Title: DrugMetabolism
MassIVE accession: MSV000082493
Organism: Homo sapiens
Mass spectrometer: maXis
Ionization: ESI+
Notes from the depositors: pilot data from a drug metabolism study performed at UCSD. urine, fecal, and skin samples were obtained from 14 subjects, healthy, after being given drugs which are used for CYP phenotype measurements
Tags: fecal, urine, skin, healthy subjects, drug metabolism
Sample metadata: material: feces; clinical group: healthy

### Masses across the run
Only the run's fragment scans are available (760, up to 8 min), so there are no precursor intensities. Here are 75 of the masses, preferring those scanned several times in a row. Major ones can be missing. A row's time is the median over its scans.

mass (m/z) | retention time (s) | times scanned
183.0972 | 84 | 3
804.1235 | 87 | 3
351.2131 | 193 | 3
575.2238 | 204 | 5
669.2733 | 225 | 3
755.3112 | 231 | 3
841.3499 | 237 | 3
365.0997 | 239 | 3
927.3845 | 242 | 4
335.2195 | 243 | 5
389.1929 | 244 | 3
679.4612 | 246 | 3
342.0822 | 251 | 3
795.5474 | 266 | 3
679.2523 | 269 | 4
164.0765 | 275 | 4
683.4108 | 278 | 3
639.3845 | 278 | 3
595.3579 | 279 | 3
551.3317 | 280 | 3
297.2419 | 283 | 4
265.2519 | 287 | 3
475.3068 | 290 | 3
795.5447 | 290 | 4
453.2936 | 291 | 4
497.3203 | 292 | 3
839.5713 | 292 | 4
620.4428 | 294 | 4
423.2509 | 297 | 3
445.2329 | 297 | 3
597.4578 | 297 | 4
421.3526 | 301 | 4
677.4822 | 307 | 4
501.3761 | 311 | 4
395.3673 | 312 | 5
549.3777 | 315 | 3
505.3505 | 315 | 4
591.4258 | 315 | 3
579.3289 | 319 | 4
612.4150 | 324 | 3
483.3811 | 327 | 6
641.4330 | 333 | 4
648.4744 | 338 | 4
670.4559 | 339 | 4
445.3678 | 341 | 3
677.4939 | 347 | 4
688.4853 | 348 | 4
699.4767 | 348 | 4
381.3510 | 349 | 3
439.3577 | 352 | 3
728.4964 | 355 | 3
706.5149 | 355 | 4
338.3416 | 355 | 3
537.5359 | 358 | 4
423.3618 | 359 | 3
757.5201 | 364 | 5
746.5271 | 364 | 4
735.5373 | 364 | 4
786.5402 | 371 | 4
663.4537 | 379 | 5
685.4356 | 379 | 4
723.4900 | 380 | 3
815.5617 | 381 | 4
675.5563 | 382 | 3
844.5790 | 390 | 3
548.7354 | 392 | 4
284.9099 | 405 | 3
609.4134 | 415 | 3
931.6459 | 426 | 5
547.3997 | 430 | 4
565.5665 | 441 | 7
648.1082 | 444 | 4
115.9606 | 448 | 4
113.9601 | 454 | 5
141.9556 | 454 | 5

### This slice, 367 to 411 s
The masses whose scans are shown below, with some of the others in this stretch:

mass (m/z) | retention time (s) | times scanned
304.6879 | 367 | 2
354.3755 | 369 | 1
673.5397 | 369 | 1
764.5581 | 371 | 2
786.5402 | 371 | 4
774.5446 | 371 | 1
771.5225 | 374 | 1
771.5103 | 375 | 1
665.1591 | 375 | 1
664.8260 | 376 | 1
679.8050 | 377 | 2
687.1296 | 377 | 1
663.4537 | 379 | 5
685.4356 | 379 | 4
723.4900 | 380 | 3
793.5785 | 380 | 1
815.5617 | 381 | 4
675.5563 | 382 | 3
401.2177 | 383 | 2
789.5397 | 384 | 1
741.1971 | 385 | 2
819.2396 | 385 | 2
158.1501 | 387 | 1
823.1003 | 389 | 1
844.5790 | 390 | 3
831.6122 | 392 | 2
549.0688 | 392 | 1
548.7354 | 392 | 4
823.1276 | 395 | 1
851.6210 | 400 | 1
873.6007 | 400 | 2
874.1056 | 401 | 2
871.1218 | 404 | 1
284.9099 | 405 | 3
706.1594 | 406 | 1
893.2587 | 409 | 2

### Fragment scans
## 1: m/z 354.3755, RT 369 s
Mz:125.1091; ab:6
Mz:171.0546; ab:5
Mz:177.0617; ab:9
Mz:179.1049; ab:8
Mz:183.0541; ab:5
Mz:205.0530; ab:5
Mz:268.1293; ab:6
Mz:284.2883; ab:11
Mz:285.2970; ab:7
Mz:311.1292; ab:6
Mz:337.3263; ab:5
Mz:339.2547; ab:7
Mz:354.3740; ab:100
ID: Ion formula probably C23H48NO+. This scan alone may not settle the call.

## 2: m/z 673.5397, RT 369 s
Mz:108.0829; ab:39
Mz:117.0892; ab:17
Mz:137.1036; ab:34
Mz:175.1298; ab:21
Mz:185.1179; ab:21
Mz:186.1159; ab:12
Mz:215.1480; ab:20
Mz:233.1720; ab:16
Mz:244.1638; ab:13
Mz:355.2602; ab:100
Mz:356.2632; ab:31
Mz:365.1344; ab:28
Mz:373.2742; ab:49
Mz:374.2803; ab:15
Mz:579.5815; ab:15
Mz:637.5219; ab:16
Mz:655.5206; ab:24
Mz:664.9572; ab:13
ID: Ion formula probably C42H73O6+. Estimated probability 0.83.
Assigned peaks:
655.5206 C42H71O5+ (loss of H2O)
637.5219 C42H69O4+ (loss of 2 H2O)
373.2742 C24H37O3+
355.2602 C24H35O2+
233.1720 C12H25O4+
185.1179 C10H17O3+
117.0892 C6H13O2+

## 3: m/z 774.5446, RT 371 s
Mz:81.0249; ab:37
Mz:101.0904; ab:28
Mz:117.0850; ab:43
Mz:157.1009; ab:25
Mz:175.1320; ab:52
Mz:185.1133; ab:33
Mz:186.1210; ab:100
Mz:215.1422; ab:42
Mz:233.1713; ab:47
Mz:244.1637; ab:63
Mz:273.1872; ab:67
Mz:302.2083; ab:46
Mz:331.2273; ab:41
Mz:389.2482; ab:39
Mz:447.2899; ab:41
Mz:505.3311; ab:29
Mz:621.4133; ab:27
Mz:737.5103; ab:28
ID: Ion formula probably C45H77NO7P+. Another ion of the same compound would help confirm this. Estimated probability 0.65.
Assigned peaks:
505.3311 C26H50O7P+
331.2273 C21H31O3+
302.2083 C19H28NO2+
233.1713 C12H25O4+
215.1422 C15H19O+
175.1320 C9H19O3+
157.1009 C12H13+

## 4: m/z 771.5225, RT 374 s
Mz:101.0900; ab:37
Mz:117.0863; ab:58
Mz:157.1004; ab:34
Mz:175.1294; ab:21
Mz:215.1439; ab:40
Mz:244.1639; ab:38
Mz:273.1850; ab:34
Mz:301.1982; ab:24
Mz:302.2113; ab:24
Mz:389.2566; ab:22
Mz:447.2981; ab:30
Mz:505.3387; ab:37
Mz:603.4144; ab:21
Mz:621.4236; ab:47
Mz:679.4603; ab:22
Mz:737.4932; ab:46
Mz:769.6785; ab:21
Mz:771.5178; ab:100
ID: Ion formula probably C44H77NaO7P+. Another ion of the same compound would help confirm this. Estimated probability 0.52.
Assigned peaks:
771.5178 C44H77NaO7P+ precursor
273.1850 C18H25O2+
215.1439 C15H19O+
157.1004 C12H13+

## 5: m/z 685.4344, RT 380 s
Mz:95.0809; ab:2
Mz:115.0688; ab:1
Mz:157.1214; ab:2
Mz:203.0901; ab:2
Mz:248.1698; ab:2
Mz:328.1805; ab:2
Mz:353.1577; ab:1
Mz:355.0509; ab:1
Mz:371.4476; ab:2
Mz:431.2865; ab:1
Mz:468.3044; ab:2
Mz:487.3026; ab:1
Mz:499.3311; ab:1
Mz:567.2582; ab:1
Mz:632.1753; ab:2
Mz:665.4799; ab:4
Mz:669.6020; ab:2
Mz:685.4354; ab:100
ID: Ion formula C42H63NaO4P+; adduct and structure open. Another ion of the same compound would help confirm this.

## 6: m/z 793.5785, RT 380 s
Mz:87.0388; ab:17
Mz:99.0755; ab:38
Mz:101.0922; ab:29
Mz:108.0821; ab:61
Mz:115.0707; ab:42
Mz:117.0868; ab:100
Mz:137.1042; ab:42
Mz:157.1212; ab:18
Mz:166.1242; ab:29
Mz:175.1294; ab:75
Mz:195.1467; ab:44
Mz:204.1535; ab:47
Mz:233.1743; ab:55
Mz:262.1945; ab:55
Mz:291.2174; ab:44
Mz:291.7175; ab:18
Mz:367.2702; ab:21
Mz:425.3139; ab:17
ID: Ion formula probably C44H83NaO8P+. Another ion of the same compound would help confirm this. Much of the strong signal is not assigned to this ion.

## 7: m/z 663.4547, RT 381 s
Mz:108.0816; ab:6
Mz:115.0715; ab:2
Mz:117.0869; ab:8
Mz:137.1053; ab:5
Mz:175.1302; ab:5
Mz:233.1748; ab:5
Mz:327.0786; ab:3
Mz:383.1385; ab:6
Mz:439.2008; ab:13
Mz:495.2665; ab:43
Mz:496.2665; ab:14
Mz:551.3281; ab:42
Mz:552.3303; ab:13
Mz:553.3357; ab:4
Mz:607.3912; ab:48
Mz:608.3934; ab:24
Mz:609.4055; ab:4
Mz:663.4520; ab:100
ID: Neutral formula C42H63O4P ([M+H]+); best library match Tris(2,4-di-tert-butylphenyl)phosphate, SMILES CC(C)(C)c1ccc(OP(=O)(Oc2ccc(C(C)(C)C)cc2C(C)(C)C)Oc2ccc(C(C)(C)C)cc2C(C)(C)C)c(C(C)(C)C)c1. (Organic phosphoric acids and derivatives).
Assigned peaks:
663.4520 C42H64O4P+ precursor
607.3912 C38H56O4P+ (loss of C4H8)
551.3281 C34H48O4P+ (loss of C8H16)
495.2665 C30H40O4P+ (loss of C12H24)
439.2008 C26H32O4P+
383.1385 C22H24O4P+

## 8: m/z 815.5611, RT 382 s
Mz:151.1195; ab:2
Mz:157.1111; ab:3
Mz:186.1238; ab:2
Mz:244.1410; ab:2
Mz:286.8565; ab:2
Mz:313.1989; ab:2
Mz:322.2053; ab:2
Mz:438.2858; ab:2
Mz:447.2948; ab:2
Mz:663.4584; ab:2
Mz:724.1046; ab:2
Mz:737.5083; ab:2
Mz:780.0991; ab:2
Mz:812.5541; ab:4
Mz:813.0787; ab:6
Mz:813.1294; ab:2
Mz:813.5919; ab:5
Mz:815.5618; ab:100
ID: Ion formula probably C46H81NaO8P+. Another ion of the same compound would help confirm this.

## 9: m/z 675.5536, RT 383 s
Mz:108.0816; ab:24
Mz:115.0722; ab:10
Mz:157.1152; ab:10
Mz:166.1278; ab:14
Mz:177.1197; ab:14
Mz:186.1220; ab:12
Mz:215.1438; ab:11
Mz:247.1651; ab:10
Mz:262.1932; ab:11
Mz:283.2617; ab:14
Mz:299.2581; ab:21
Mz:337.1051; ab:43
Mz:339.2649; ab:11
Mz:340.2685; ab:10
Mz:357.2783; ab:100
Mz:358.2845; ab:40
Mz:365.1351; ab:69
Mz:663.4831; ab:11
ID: Ion formula probably C42H75O6+. This scan alone may not settle the call. Estimated probability 0.81.
Assigned peaks:
357.2783 C24H37O2+
339.2649 C24H35O+
299.2581 C18H35O3+
283.2617 C18H35O2+
215.1438 C15H19O+

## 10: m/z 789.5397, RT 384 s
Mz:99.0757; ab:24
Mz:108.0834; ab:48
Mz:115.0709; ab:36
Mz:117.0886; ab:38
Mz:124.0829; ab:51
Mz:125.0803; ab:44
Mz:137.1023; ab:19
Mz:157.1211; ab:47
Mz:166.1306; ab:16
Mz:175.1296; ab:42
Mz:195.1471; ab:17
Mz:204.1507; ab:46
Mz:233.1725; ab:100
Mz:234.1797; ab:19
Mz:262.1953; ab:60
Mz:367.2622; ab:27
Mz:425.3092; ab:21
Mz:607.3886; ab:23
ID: Ion formula probably C46H78O8P+. Another ion of the same compound would help confirm this. Much of the strong signal is not assigned to this ion.

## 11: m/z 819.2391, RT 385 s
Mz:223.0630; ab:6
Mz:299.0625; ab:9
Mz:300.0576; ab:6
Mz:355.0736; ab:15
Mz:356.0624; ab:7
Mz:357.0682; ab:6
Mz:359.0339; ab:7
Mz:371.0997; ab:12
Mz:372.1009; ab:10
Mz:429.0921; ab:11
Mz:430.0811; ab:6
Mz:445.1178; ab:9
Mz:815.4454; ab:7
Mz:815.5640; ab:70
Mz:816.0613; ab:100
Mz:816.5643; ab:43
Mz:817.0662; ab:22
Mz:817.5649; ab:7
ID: Reads as siloxane background ion. This scan alone may not settle the call. Estimated probability 0.93.

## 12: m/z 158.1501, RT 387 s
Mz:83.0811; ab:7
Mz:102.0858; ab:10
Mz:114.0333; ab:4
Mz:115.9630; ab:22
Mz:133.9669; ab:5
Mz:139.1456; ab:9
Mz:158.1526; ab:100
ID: Reads as inorganic or metal-containing ion. This scan alone may not settle the call. Estimated probability 0.74.

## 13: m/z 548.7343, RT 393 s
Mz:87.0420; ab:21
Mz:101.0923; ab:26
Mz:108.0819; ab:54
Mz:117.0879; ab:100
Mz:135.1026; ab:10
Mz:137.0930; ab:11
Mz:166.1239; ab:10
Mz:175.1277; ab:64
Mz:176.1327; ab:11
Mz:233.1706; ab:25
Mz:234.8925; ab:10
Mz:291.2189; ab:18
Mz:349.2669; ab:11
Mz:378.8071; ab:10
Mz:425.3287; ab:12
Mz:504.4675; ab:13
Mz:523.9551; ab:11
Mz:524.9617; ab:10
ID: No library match. No formula scored well. Low-mass fragments fit 108.0819 C7H10N+, 87.0420 C4H7O2+.

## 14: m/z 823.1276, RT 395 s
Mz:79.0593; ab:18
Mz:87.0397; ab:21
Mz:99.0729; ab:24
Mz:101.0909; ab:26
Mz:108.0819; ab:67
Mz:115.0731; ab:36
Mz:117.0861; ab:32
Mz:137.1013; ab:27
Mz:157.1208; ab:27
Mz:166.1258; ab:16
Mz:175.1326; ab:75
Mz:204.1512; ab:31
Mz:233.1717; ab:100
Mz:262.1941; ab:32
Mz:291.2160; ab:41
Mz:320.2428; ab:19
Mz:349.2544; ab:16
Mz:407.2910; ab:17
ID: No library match. No formula scored well. Low-mass fragments fit 108.0819 C7H10N+.

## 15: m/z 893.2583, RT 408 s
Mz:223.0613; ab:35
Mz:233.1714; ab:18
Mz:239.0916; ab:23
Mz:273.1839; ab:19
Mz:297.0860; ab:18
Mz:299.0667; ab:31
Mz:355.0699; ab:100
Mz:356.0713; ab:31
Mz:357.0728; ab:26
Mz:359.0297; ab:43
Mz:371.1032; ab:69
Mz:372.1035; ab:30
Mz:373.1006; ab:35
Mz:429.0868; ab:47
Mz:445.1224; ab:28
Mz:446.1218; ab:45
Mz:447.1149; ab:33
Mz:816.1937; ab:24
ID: Reads as siloxane background ion. This scan alone may not settle the call. Estimated probability 0.93.

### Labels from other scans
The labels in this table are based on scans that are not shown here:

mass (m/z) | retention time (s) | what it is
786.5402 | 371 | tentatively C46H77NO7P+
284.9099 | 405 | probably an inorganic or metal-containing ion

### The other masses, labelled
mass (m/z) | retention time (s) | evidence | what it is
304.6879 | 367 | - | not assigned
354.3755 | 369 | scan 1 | tentatively C23H48NO+
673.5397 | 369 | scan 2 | tentatively C42H73O6+
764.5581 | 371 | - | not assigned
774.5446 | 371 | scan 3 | tentatively C45H77NO7P+
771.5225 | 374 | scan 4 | tentatively C44H77NaO7P+
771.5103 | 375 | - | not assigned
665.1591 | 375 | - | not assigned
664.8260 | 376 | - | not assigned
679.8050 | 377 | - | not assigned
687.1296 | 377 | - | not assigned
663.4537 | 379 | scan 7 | putatively Tris(2,4-di-tert-butylphenyl)phosphate, C42H63O4P [M+H]+, usually a lab contaminant
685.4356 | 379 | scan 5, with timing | probably [M+Na]+ of the molecule that gives 663.4537 (putatively Tris(2,4-di-tert-butylphenyl)phosphate), usually a lab contaminant
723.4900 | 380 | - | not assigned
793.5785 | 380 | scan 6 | tentatively C44H83NaO8P+ (the spectrum may be mixed)
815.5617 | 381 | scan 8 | tentatively C46H81NaO8P+
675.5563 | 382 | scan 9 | tentatively C42H75O6+
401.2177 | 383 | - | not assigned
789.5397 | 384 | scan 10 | tentatively C46H78O8P+ (the spectrum may be mixed)
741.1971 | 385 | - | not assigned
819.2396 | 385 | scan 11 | probably a siloxane background ion
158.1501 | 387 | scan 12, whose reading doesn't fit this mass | not assigned
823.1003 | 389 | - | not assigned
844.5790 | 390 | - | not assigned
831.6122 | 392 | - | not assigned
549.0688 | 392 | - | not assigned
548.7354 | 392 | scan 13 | not assigned
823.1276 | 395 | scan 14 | not assigned
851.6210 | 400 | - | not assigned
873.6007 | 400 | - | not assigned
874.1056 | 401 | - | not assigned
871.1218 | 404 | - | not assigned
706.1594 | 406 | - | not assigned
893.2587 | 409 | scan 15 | probably a siloxane background ion

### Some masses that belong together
- At 379 s, 2 masses probably come from one molecule, putatively Tris(2,4-di-tert-butylphenyl)phosphate (C42H63O4P), usually a lab contaminant: 663.4537 [M+H]+ and 685.4356 [M+Na]+.